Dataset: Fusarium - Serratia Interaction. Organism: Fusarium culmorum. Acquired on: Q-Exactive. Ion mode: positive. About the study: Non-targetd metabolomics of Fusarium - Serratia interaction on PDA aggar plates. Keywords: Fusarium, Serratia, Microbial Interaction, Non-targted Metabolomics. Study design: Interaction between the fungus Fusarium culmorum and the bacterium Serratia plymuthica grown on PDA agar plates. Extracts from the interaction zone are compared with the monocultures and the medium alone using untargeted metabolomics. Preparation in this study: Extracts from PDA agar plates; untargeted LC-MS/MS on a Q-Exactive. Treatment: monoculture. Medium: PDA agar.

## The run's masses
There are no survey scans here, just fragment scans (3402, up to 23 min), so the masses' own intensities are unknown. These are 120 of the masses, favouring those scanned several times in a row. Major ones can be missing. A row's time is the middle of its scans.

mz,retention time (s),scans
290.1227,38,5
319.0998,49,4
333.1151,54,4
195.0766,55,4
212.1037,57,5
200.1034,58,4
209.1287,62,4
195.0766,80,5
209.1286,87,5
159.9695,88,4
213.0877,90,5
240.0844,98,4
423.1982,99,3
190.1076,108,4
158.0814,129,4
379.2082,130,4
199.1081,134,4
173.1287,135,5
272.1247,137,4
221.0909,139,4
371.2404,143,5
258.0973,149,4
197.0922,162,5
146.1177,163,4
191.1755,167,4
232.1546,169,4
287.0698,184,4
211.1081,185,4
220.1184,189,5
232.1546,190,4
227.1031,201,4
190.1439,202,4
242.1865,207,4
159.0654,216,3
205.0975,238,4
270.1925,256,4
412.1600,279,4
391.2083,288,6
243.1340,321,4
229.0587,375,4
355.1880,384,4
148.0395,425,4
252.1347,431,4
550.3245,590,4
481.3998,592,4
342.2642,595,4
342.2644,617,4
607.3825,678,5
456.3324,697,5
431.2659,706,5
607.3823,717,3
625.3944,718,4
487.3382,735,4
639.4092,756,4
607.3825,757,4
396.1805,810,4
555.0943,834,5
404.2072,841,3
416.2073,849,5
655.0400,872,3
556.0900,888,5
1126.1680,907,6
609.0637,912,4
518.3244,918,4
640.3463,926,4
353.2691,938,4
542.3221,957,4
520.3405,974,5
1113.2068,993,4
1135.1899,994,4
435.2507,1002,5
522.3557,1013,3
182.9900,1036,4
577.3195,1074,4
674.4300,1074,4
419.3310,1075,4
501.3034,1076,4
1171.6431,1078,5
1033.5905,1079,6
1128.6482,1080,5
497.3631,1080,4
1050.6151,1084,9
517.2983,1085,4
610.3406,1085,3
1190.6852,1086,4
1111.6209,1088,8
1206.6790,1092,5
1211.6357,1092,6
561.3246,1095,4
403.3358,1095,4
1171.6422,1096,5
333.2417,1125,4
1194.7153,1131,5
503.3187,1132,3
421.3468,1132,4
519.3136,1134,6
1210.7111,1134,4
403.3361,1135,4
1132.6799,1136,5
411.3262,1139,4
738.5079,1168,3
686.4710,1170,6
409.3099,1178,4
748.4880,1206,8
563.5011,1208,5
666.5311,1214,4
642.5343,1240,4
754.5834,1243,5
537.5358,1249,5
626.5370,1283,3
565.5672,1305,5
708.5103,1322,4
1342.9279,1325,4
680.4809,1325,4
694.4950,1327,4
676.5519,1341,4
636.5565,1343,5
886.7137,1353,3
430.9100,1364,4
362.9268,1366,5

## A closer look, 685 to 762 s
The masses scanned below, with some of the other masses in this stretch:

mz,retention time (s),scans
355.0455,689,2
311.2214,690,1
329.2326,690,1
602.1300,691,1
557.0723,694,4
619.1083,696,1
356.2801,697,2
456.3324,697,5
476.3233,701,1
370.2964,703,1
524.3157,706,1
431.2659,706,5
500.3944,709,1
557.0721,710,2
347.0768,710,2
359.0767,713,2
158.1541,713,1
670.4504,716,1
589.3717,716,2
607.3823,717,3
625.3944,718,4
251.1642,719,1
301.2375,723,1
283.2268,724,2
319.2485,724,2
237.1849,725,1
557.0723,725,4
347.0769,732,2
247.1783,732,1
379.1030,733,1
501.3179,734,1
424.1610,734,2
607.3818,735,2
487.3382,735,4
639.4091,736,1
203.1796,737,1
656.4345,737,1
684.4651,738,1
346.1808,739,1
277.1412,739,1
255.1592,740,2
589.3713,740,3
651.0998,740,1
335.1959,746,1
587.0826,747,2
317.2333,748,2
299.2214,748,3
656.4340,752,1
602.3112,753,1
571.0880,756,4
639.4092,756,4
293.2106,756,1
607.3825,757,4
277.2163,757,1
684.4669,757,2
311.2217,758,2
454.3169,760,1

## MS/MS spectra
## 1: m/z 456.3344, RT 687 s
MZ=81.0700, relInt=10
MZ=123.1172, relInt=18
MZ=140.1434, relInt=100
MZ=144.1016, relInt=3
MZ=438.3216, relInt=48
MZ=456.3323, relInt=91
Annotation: C25H46NO6+; most likely C25H45NO6 as [M+H]+. No structure assigned. Confidence 0.93. Class: Fatty Acyls.
Peak assignments: 81.0700 = C6H9+; 123.1172 = C9H15+; 140.1434 = C9H18N+; 438.3216 = C25H44NO5+ loss of H2O; 456.3323 = C25H46NO6+ (precursor)

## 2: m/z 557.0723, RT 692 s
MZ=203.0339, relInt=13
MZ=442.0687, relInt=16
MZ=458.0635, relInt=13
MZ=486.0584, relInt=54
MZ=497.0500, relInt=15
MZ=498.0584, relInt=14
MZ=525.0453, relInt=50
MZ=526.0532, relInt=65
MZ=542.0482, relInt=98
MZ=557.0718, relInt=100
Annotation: C29H17O12+; most likely C29H16O12 as [M+H]+. No structure assigned. Confidence 0.91.
Chance of each structure for C29H16O12 [M+H]+: Morakotin D, COc1cc(O)c2c(c1)C(=O)c1c(c(O)cc(O)c1-c1c(O)cc(O)c3c1C(=O)c1cc(O)cc(O)c1C3=O)C2=O 7%; COc1c2c(cc(O)c1-c1c(O)cc3c(c1O)C(=O)c1c(O)cc(O)cc1C3=O)C(=O)c1cc(O)cc(O)c1C2=O (in silico) 6%; COc1cc(O)c2c(c1-c1c(O)cc(O)c3c1C(=O)c1cc(O)cc(O)c1C3=O)C(=O)c1cc(O)cc(O)c1C2=O (in silico) 3%; other 84%
Peak assignments: 203.0339 = C11H7O4+; 442.0687 = C25H14O8+•; 458.0635 = C25H14O9+•; 486.0584 = C26H14O10+•; 498.0584 = C27H14O10+•; 557.0718 = C29H17O12+ (precursor)

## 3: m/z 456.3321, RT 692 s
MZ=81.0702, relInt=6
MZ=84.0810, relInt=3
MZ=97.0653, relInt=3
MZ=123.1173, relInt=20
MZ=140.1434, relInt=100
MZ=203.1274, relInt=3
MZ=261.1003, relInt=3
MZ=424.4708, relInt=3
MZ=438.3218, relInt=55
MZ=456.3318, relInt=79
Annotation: C25H46NO6+; most likely C25H45NO6 as [M+H]+. No structure assigned. Confidence 0.92.
Peak assignments: 81.0702 = C6H9+; 123.1173 = C9H15+; 140.1434 = C9H18N+; 438.3218 = C25H44NO5+ loss of H2O; 456.3318 = C25H46NO6+ (precursor)

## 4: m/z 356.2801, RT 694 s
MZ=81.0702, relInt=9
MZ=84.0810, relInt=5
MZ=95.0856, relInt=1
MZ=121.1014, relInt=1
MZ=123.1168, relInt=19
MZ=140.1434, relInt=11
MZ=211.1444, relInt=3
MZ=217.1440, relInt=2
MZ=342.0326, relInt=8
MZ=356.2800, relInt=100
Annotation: C20H38NO4+; most likely C20H37NO4 as [M+H]+. No structure assigned. Confidence 0.97.
Chance of each structure for C20H37NO4 [M+H]+: COC(=O)CCCCCCCCC(=O)OC1CC(C)(C)NC(C)(C)C1 (in silico) 20%; other 80%
Peak assignments: 81.0702 = C6H9+; 84.0810 = C5H10N+; 95.0856 = C7H11+; 123.1168 = C9H15+; 140.1434 = C9H18N+; 217.1440 = C11H21O4+; 356.2800 = C20H38NO4+ (precursor)

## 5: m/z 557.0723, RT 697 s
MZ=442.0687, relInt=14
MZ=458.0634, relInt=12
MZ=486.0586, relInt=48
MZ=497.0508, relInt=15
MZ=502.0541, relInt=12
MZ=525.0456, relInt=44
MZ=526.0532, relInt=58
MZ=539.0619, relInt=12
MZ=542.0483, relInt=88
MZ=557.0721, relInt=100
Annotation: C29H17O12+; most likely C29H16O12 as [M+H]+. No structure assigned. Confidence 0.91.
Chance of each structure for C29H16O12 [M+H]+: Morakotin D, COc1cc(O)c2c(c1)C(=O)c1c(c(O)cc(O)c1-c1c(O)cc(O)c3c1C(=O)c1cc(O)cc(O)c1C3=O)C2=O 7%; COc1c2c(cc(O)c1-c1c(O)cc3c(c1O)C(=O)c1c(O)cc(O)cc1C3=O)C(=O)c1cc(O)cc(O)c1C2=O (in silico) 6%; COc1cc(O)c2c(c1-c1c(O)cc(O)c3c1C(=O)c1cc(O)cc(O)c1C3=O)C(=O)c1cc(O)cc(O)c1C2=O (in silico) 3%; other 84%
Peak assignments: 442.0687 = C25H14O8+•; 458.0634 = C25H14O9+•; 486.0586 = C26H14O10+•; 502.0541 = C26H14O11+•; 539.0619 = C29H15O11+ loss of H2O; 557.0721 = C29H17O12+ (precursor)

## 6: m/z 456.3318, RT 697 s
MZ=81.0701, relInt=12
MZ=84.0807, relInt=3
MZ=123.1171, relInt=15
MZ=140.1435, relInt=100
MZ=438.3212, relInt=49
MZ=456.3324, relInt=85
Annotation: C25H46NO6+; most likely C25H45NO6 as [M+H]+. No structure assigned. Confidence 0.93. Class: Fatty Acyls.
Peak assignments: 81.0701 = C6H9+; 123.1171 = C9H15+; 140.1435 = C9H18N+; 438.3212 = C25H44NO5+ loss of H2O; 456.3324 = C25H46NO6+ (precursor)

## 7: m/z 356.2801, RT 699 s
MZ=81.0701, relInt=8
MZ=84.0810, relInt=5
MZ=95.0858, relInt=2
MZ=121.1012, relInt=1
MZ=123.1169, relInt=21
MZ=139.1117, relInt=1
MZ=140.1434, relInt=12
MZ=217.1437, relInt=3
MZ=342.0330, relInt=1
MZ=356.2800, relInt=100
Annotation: Composition C20H38NO4+; not identified further. Confidence 1.00.
Peak assignments: 81.0701 = C6H9+; 84.0810 = C5H10N+; 95.0858 = C7H11+; 123.1169 = C9H15+; 140.1434 = C9H18N+; 217.1437 = C11H21O4+; 356.2800 = C20H38NO4+ (precursor)

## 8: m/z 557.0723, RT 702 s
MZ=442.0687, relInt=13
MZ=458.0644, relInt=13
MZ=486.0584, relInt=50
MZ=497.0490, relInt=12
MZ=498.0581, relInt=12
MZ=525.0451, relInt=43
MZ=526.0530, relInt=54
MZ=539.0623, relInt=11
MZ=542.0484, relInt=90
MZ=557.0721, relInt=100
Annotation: C29H17O12+; most likely C29H16O12 as [M+H]+. No structure assigned. Confidence 0.91.
Chance of each structure for C29H16O12 [M+H]+: Morakotin D, COc1cc(O)c2c(c1)C(=O)c1c(c(O)cc(O)c1-c1c(O)cc(O)c3c1C(=O)c1cc(O)cc(O)c1C3=O)C2=O 7%; COc1c2c(cc(O)c1-c1c(O)cc3c(c1O)C(=O)c1c(O)cc(O)cc1C3=O)C(=O)c1cc(O)cc(O)c1C2=O (in silico) 6%; COc1cc(O)c2c(c1-c1c(O)cc(O)c3c1C(=O)c1cc(O)cc(O)c1C3=O)C(=O)c1cc(O)cc(O)c1C2=O (in silico) 3%; other 84%
Peak assignments: 442.0687 = C25H14O8+•; 458.0644 = C25H14O9+•; 486.0584 = C26H14O10+•; 498.0581 = C27H14O10+•; 539.0623 = C29H15O11+ loss of H2O; 557.0721 = C29H17O12+ (precursor)

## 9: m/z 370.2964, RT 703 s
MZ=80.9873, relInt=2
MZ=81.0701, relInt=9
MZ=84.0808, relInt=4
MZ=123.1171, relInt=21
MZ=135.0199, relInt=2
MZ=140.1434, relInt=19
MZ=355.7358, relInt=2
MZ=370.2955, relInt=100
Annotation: Best ion formula, uncertain: C21H40NO4+. Confidence 0.81.
Peak assignments: 81.0701 = C6H9+; 84.0808 = C5H10N+; 123.1171 = C9H15+; 140.1434 = C9H18N+; 370.2955 = C21H40NO4+ (precursor)

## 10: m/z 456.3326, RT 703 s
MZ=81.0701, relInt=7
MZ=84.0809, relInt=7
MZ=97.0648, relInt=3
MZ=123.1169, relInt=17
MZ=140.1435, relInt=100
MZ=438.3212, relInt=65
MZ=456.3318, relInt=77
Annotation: C25H46NO6+; most likely C25H45NO6 as [M+H]+. No structure assigned. Confidence 0.93.
Peak assignments: 81.0701 = C6H9+; 84.0809 = C5H10N+; 123.1169 = C9H15+; 140.1435 = C9H18N+; 438.3212 = C25H44NO5+ loss of H2O; 456.3318 = C25H46NO6+ (precursor)

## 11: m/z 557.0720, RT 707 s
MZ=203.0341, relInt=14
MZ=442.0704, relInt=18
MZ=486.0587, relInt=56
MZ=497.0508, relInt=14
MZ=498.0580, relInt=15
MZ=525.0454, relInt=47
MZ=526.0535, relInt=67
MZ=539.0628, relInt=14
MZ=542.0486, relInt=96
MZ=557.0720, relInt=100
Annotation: C29H17O12+; most likely C29H16O12 as [M+H]+. No structure assigned. Confidence 0.91.
Chance of each structure for C29H16O12 [M+H]+: Morakotin D, COc1cc(O)c2c(c1)C(=O)c1c(c(O)cc(O)c1-c1c(O)cc(O)c3c1C(=O)c1cc(O)cc(O)c1C3=O)C2=O 7%; COc1c2c(cc(O)c1-c1c(O)cc3c(c1O)C(=O)c1c(O)cc(O)cc1C3=O)C(=O)c1cc(O)cc(O)c1C2=O (in silico) 6%; COc1cc(O)c2c(c1-c1c(O)cc(O)c3c1C(=O)c1cc(O)cc(O)c1C3=O)C(=O)c1cc(O)cc(O)c1C2=O (in silico) 3%; other 84%
Peak assignments: 203.0341 = C11H7O4+; 442.0704 = C25H14O8+•; 486.0587 = C26H14O10+•; 498.0580 = C27H14O10+•; 539.0628 = C29H15O11+ loss of H2O; 557.0720 = C29H17O12+ (precursor)

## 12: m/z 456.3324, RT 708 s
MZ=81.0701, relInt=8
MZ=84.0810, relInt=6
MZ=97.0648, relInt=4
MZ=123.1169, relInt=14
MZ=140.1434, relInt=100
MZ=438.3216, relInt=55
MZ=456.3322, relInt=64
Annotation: C25H46NO6+; most likely C25H45NO6 as [M+H]+. No structure assigned. Confidence 0.93.
Peak assignments: 81.0701 = C6H9+; 84.0810 = C5H10N+; 123.1169 = C9H15+; 140.1434 = C9H18N+; 438.3216 = C25H44NO5+ loss of H2O; 456.3322 = C25H46NO6+ (precursor)

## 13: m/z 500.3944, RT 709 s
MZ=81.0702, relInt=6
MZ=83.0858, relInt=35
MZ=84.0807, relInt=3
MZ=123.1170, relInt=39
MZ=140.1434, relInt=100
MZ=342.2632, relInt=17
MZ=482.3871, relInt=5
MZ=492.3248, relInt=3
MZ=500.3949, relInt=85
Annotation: C28H54NO6+ fits the precursor's mass; [M+H]+ of C28H53NO6. Structure not assigned.
Peak assignments: 81.0702 = C6H9+; 83.0858 = C6H11+; 123.1170 = C9H15+; 140.1434 = C9H18N+; 342.2632 = C19H36NO4+; 482.3871 = C28H52NO5+ loss of H2O; 500.3949 = C28H54NO6+ (precursor)

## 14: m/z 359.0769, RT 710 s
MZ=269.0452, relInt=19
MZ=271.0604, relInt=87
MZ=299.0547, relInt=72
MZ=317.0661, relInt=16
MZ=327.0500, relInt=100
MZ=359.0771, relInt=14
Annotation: Composition C18H15O8+; not identified further. Confidence 0.98.
Peak assignments: 269.0452 = C15H9O5+ loss of C3H6O3; 271.0604 = C15H11O5+ loss of C3H4O3; 299.0547 = C16H11O6+ loss of C2H4O2; 317.0661 = C16H13O7+ loss of C2H2O; 327.0500 = C17H11O7+ loss of CH4O; 359.0771 = C18H15O8+ (precursor)

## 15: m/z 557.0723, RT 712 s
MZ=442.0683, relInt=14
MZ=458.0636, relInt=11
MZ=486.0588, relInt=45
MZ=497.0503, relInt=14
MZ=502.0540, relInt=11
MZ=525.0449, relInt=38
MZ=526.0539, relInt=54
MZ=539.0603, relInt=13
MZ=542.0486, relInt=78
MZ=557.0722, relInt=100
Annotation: C29H17O12+; most likely C29H16O12 as [M+H]+. No structure assigned. Confidence 0.91.
Chance of each structure for C29H16O12 [M+H]+: Morakotin D, COc1cc(O)c2c(c1)C(=O)c1c(c(O)cc(O)c1-c1c(O)cc(O)c3c1C(=O)c1cc(O)cc(O)c1C3=O)C2=O 7%; COc1c2c(cc(O)c1-c1c(O)cc3c(c1O)C(=O)c1c(O)cc(O)cc1C3=O)C(=O)c1cc(O)cc(O)c1C2=O (in silico) 6%; COc1cc(O)c2c(c1-c1c(O)cc(O)c3c1C(=O)c1cc(O)cc(O)c1C3=O)C(=O)c1cc(O)cc(O)c1C2=O (in silico) 3%; other 84%
Peak assignments: 442.0683 = C25H14O8+•; 458.0636 = C25H14O9+•; 486.0588 = C26H14O10+•; 502.0540 = C26H14O11+•; 539.0603 = C29H15O11+ loss of H2O; 557.0722 = C29H17O12+ (precursor)

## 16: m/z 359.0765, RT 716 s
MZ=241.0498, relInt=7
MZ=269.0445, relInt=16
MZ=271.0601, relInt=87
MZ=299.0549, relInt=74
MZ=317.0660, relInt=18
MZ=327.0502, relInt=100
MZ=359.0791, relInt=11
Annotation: Composition C18H15O8+; not identified further. Confidence 0.98.
Peak assignments: 241.0498 = C14H9O4+; 269.0445 = C15H9O5+ loss of C3H6O3; 271.0601 = C15H11O5+ loss of C3H4O3; 299.0549 = C16H11O6+ loss of C2H4O2; 317.0660 = C16H13O7+ loss of C2H2O; 327.0502 = C17H11O7+ loss of CH4O; 359.0791 = C18H15O8+ (precursor)

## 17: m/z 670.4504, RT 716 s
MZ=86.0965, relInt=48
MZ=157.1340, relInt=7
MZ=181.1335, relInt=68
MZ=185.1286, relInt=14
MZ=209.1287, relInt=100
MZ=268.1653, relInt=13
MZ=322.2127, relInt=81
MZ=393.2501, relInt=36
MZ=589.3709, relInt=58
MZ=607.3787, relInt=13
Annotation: Fragments with one fitting formula: 157.1340 C8H17N2O+, 86.0965 C5H12N+. No confident formula. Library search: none.

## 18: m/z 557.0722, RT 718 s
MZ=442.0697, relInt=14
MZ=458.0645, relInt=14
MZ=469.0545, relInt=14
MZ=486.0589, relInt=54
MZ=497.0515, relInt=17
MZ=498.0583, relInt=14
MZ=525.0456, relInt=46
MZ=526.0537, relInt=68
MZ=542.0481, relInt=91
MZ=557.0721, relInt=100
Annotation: C29H17O12+; most likely C29H16O12 as [M+H]+. No structure assigned. Confidence 0.91.
Chance of each structure for C29H16O12 [M+H]+: Morakotin D, COc1cc(O)c2c(c1)C(=O)c1c(c(O)cc(O)c1-c1c(O)cc(O)c3c1C(=O)c1cc(O)cc(O)c1C3=O)C2=O 7%; COc1c2c(cc(O)c1-c1c(O)cc3c(c1O)C(=O)c1c(O)cc(O)cc1C3=O)C(=O)c1cc(O)cc(O)c1C2=O (in silico) 6%; COc1cc(O)c2c(c1-c1c(O)cc(O)c3c1C(=O)c1cc(O)cc(O)c1C3=O)C(=O)c1cc(O)cc(O)c1C2=O (in silico) 3%; other 84%
Peak assignments: 442.0697 = C25H14O8+•; 458.0645 = C25H14O9+•; 486.0589 = C26H14O10+•; 498.0583 = C27H14O10+•; 557.0721 = C29H17O12+ (precursor)

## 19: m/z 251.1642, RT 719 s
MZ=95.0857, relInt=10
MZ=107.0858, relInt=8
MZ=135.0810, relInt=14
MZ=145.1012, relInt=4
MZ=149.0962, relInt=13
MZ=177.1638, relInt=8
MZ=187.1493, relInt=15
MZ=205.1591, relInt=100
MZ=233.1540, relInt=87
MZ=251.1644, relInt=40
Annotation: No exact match. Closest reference: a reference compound, CC(C(=O)O)=C1CCC2(C)CCC(O)C(C)C2C1=O ([M+H]+ 267.1591), shifted by -15.9949 (-O). So [M+H]+ of C15H22O3. The formula is firmer than the structure.
Peak assignments: 95.0857 = C7H11+; 107.0858 = C8H11+; 145.1012 = C11H13+; 149.0962 = C10H13O+; 177.1638 = C13H21+ loss of C2H2O3; 187.1493 = C14H19+ loss of CH2O2 + H2O; 205.1591 = C14H21O+ loss of CH2O2; 233.1540 = C15H21O2+ loss of H2O; 251.1644 = C15H23O3+ (precursor)

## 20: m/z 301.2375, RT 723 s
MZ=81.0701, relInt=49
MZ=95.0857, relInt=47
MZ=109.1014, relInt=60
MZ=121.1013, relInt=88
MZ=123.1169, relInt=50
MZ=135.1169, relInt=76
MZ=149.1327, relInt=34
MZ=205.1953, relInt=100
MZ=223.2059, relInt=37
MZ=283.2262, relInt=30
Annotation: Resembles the [M+H]+ spectrum of Avocadene 2-acetate (C=CCCCCCCCCCCCC(O)CC(CO)OC(C)=O, m/z 329.2686); the precursor differs by -C2H4. Ion C17H33O4+, neutral C17H32O4. Likely change: C2H4 fewer (chain two carbons shorter). Treat the relationship as a lead only.
Peak assignments: 81.0701 = C6H9+; 95.0857 = C7H11+; 109.1014 = C8H13+; 121.1013 = C9H13+; 123.1169 = C9H15+; 135.1169 = C10H15+; 149.1327 = C11H17+; 205.1953 = C15H25+; 223.2059 = C15H27O+ loss of C2H6O3

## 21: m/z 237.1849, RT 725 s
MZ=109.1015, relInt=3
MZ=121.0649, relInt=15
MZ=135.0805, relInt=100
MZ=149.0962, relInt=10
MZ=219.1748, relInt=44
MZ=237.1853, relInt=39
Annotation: Composition C15H25O2+; not identified further. Confidence 1.00.
Peak assignments: 121.0649 = C8H9O+; 135.0805 = C9H11O+; 149.0962 = C10H13O+ loss of C5H12O; 219.1748 = C15H23O+ loss of H2O; 237.1853 = C15H25O2+ (precursor)

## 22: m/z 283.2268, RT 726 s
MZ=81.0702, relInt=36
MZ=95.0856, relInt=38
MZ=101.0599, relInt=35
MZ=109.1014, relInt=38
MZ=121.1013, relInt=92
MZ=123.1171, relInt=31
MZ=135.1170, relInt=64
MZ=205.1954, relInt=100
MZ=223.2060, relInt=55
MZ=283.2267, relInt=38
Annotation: Appears at about the same time as scan 20, and together they fit one molecule, C17H32O4, as [M+H]+ there and [M+H-H2O]+ here. So this ion is probably C17H31O3+.
Peak assignments: 81.0702 = C6H9+; 95.0856 = C7H11+; 101.0599 = C5H9O2+; 109.1014 = C8H13+; 121.1013 = C9H13+; 123.1171 = C9H15+; 135.1170 = C10H15+; 205.1954 = C15H25+ loss of C2H6O3; 223.2060 = C15H27O+ loss of C2H4O2; 283.2267 = C17H31O3+ (precursor)

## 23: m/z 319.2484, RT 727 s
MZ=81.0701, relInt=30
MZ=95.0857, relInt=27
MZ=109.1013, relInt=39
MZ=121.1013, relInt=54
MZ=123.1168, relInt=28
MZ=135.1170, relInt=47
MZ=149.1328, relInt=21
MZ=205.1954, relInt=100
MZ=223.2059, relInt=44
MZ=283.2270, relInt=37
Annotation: C17H35O5+; most likely C17H34O5 as [M+H]+. No structure assigned. Confidence 0.99.
Peak assignments: 81.0701 = C6H9+; 95.0857 = C7H11+; 109.1013 = C8H13+; 121.1013 = C9H13+; 123.1168 = C9H15+; 135.1170 = C10H15+; 149.1328 = C11H17+; 205.1954 = C15H25+; 223.2059 = C15H27O+; 283.2270 = C17H31O3+ loss of 2 H2O

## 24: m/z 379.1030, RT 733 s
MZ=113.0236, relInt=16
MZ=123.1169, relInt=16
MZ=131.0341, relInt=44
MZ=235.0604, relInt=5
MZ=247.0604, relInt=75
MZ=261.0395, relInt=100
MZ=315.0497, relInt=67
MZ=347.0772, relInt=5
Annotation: Best ion formula, uncertain: C18H19O9+. Confidence 0.51.
Peak assignments: 113.0236 = C5H5O3+; 131.0341 = C5H7O4+; 235.0604 = C12H11O5+; 247.0604 = C13H11O5+; 261.0395 = C13H9O6+; 315.0497 = C16H11O7+; 347.0772 = C17H15O8+ loss of CH4O

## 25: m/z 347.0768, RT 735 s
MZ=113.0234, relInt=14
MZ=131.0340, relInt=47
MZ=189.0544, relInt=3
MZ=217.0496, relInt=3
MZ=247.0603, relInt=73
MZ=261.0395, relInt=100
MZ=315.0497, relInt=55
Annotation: Best ion formula, uncertain: C17H15O8+. Confidence 0.79.
Peak assignments: 113.0234 = C5H5O3+; 131.0340 = C5H7O4+; 247.0603 = C13H11O5+; 261.0395 = C13H9O6+ loss of C4H6O2; 315.0497 = C16H11O7+ loss of CH4O

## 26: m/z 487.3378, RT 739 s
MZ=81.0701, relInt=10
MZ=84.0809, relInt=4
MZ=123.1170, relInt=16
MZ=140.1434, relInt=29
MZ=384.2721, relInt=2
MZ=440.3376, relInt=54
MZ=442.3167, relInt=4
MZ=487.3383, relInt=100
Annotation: Best ion formula, uncertain: C25H47N2O7+. Confidence 0.67.
Peak assignments: 81.0701 = C6H9+; 84.0809 = C5H10N+; 123.1170 = C9H15+; 140.1434 = C9H18N+; 442.3167 = C24H44NO6+ loss of CH3NO; 487.3383 = C25H47N2O7+ (precursor)

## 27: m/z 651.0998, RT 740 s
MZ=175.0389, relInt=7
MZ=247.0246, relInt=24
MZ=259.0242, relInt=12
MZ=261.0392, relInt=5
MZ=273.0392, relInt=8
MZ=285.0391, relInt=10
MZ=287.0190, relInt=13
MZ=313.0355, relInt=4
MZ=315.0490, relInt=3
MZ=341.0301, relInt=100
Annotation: Ranked ion formulas (unconfirmed): C31H23O16+ 0.77; C19H27N2O23+ 0.18. The first would be C31H22O16 as [M+H]+. If C31H23O16+: fragment formulas: 341.0301 C17H9O8+, 285.0391 C15H9O6+, 273.0392 C14H9O6+, 261.0392 C13H9O6+, 259.0242 C13H7O6+, 247.0246 C12H7O6+, 175.0389 C10H7O3+. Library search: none.

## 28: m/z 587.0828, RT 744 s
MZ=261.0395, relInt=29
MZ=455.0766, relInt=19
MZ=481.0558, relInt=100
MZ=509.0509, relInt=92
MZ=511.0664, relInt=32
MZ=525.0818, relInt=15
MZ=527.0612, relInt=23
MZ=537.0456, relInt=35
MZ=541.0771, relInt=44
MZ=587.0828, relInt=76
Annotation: C30H19O13+; most likely C30H18O13 as [M+H]+. No structure assigned. Confidence 0.86.
Peak assignments: 261.0395 = C13H9O6+; 455.0766 = C26H15O8+; 511.0664 = C28H15O10+ loss of C2H4O3; 525.0818 = C29H17O10+ loss of CH2O3; 527.0612 = C28H15O11+ loss of C2H4O2; 541.0771 = C29H17O11+ loss of CH2O2; 587.0828 = C30H19O13+ (precursor)

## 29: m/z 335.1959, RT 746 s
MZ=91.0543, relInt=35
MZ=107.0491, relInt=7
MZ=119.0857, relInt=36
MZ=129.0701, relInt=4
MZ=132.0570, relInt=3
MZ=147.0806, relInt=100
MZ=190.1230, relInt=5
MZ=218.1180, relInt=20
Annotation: Best ion formula, uncertain: C18H27N2O4+. Confidence 0.89.
Peak assignments: 91.0543 = C7H7+; 107.0491 = C7H7O+; 119.0857 = C9H11+; 147.0806 = C10H11O+; 190.1230 = C12H16NO+; 218.1180 = C13H16NO2+

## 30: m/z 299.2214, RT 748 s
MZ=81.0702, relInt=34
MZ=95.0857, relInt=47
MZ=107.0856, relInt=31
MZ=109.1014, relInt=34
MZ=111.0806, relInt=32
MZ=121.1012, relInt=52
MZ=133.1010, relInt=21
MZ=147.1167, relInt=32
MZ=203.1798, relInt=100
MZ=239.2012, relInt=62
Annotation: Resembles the [M+H]+ spectrum of Avocadene 2-acetate (C=CCCCCCCCCCCCC(O)CC(CO)OC(C)=O, m/z 329.2686); the precursor differs by -C2H6. Likely C17H30O4, observed as [M+H]+. The link is tentative.
Peak assignments: 81.0702 = C6H9+; 95.0857 = C7H11+; 107.0856 = C8H11+; 109.1014 = C8H13+; 111.0806 = C7H11O+; 121.1012 = C9H13+; 133.1010 = C10H13+; 147.1167 = C11H15+; 203.1798 = C15H23+; 239.2012 = C15H27O2+ loss of C2H4O2

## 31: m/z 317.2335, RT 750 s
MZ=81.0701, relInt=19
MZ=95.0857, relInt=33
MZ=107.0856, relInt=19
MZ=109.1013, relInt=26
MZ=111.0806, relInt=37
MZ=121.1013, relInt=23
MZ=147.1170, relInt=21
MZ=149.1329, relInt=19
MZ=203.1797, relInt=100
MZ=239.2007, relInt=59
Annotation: C17H33O5+; most likely C17H32O5 as [M+H]+. No structure assigned. Confidence 0.97.
Peak assignments: 81.0701 = C6H9+; 95.0857 = C7H11+; 107.0856 = C8H11+; 109.1013 = C8H13+; 111.0806 = C7H11O+; 121.1013 = C9H13+; 147.1170 = C11H15+; 149.1329 = C11H17+; 203.1797 = C15H23+; 239.2007 = C15H27O2+ loss of C2H6O3

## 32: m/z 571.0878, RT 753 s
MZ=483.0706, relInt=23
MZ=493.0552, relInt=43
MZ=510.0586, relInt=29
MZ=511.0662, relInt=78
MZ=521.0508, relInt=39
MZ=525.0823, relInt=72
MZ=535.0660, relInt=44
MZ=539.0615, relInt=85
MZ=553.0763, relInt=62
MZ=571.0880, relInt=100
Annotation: C30H19O12+; most likely C30H18O12 as [M+H]+. No structure assigned. Confidence 0.98.
Peak assignments: 483.0706 = C27H15O9+ loss of C3H4O3; 511.0662 = C28H15O10+ loss of C2H4O2; 525.0823 = C29H17O10+ loss of CH2O2; 539.0615 = C29H15O11+ loss of CH4O; 553.0763 = C30H17O11+ loss of H2O; 571.0880 = C30H19O12+ (precursor)

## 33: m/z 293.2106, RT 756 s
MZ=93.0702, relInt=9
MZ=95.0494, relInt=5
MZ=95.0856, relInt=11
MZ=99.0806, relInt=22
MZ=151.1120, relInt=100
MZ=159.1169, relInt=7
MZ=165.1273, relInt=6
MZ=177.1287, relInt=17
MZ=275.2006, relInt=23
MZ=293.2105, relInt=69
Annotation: Composition C18H29O3+; not identified further. Confidence 1.00.
Peak assignments: 93.0702 = C7H9+; 95.0494 = C6H7O+; 95.0856 = C7H11+; 99.0806 = C6H11O+; 151.1120 = C10H15O+; 159.1169 = C12H15+; 165.1273 = C11H17O+; 275.2006 = C18H27O2+ loss of H2O; 293.2105 = C18H29O3+ (precursor)

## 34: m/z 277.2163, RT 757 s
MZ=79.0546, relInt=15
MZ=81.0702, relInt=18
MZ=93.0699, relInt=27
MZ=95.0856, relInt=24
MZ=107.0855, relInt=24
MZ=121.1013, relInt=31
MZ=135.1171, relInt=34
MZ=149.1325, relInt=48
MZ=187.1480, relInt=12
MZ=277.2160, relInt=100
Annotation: Composition C18H29O2+; not identified further. Confidence 1.00.
Peak assignments: 79.0546 = C6H7+; 81.0702 = C6H9+; 93.0699 = C7H9+; 95.0856 = C7H11+; 107.0855 = C8H11+; 121.1013 = C9H13+; 135.1171 = C10H15+; 149.1325 = C11H17+; 187.1480 = C14H19+ loss of C4H10O2; 277.2160 = C18H29O2+ (precursor)

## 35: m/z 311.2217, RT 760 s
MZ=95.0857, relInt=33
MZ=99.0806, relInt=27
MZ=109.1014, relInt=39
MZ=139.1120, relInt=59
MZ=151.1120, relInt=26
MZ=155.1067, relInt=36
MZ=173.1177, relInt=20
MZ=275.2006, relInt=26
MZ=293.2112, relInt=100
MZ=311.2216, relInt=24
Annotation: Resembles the [M+H]+ spectrum of FA 18:2;O (m/z 297.2424); the precursor differs by +O -H2. Likely C18H30O4, observed as [M+H]+. The link is tentative.
Peak assignments: 95.0857 = C7H11+; 99.0806 = C6H11O+; 109.1014 = C8H13+; 139.1120 = C9H15O+; 151.1120 = C10H15O+; 275.2006 = C18H27O2+ loss of 2 H2O; 293.2112 = C18H29O3+ loss of H2O; 311.2216 = C18H31O4+ (precursor)

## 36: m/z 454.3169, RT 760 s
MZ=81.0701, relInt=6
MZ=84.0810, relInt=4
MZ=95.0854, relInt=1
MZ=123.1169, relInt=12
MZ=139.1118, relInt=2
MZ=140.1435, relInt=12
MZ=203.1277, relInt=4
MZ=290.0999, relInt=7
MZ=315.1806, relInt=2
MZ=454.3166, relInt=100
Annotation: Best ion formula, uncertain: C25H44NO6+. Confidence 0.79.
Peak assignments: 81.0701 = C6H9+; 84.0810 = C5H10N+; 95.0854 = C7H11+; 123.1169 = C9H15+; 139.1118 = C9H15O+; 140.1435 = C9H18N+; 203.1277 = C10H19O4+; 315.1806 = C16H27O6+; 454.3166 = C25H44NO6+ (precursor)

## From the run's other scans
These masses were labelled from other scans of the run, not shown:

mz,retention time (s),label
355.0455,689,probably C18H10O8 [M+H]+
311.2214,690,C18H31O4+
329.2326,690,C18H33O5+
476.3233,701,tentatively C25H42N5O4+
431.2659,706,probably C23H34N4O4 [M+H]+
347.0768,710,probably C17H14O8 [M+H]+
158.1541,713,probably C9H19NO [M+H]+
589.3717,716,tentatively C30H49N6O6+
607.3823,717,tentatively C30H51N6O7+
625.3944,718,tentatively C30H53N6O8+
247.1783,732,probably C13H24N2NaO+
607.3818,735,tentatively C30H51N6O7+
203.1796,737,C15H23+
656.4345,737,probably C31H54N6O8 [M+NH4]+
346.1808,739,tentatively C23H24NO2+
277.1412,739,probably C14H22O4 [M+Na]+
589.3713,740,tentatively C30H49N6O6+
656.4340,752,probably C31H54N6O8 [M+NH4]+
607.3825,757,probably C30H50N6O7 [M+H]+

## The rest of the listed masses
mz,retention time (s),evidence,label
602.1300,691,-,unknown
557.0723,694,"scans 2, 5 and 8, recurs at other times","probably C29H16O12 [M+H]+ (perhaps background, or a peak's tail)"
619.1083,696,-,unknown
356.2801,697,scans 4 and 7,probably C20H37NO4 [M+H]+
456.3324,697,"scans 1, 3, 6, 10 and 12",probably C25H45NO6 [M+H]+
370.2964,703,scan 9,tentatively C21H40NO4+
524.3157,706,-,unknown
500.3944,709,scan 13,probably C28H53NO6 [M+H]+
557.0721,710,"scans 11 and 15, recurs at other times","probably C29H16O12 [M+H]+ (perhaps background, or a peak's tail)"
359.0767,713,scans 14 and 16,C18H15O8+
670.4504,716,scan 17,unknown
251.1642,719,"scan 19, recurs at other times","probably C15H22O3 [M+H]+ (perhaps background, or a peak's tail)"
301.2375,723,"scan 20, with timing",probably [M+H-H2O]+ of the molecule that gives 319.2485 (C17H34O5)
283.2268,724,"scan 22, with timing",probably [M+H-2H2O]+ of the molecule that gives 319.2485 (C17H34O5)
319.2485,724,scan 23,probably C17H34O5 [M+H]+
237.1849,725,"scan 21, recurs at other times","C15H25O2+ (perhaps background, or a peak's tail)"
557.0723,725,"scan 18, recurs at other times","probably C29H16O12 [M+H]+ (perhaps background, or a peak's tail)"
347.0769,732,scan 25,tentatively C17H15O8+
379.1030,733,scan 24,tentatively C18H19O9+
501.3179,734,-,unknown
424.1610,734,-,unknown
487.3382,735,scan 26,tentatively C25H47N2O7+
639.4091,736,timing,probably [M+H]+ of the molecule that gives 656.4345 (C31H54N6O8)
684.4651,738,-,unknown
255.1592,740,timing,probably [M+H]+ of the molecule that gives 277.1412 (C14H22O4)
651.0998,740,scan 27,unknown
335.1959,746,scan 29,tentatively C18H27N2O4+
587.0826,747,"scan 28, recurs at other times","probably C30H18O13 [M+H]+ (perhaps background, or a peak's tail)"
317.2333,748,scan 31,probably C17H32O5 [M+H]+
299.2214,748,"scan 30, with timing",probably [M+H-H2O]+ of the molecule that gives 317.2333 (C17H32O5)
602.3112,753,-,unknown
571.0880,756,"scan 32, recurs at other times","probably C30H18O12 [M+H]+ (perhaps background, or a peak's tail)"
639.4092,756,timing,probably [M+H]+ of the molecule that gives 656.4340 (C31H54N6O8)
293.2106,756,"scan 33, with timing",probably [M+H-H2O]+ of the molecule that gives 311.2217 (C18H30O4)
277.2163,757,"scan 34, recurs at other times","C18H29O2+ (perhaps background, or a peak's tail)"
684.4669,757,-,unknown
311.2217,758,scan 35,probably C18H30O4 [M+H]+
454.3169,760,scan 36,tentatively C25H44NO6+

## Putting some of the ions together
- At 724 s, 3 masses probably come from one molecule, C17H34O5: 319.2485 [M+H]+, 301.2375 [M+H-H2O]+ and 283.2268 [M+H-2H2O]+.
- At 737 s, 2 masses probably come from one molecule, C31H54N6O8: 656.4345 [M+NH4]+ and 639.4091 [M+H]+.
- At 739 s, 2 masses probably come from one molecule, C14H22O4: 277.1412 [M+Na]+ and 255.1592 [M+H]+.
- At 748 s, 2 masses probably come from one molecule, C17H32O5: 317.2333 [M+H]+ and 299.2214 [M+H-H2O]+.
- At 752 s, 2 masses probably come from one molecule, C31H54N6O8: 656.4340 [M+NH4]+ and 639.4092 [M+H]+.
- At 758 s, 2 masses probably come from one molecule, C18H30O4: 311.2217 [M+H]+ and 293.2106 [M+H-H2O]+.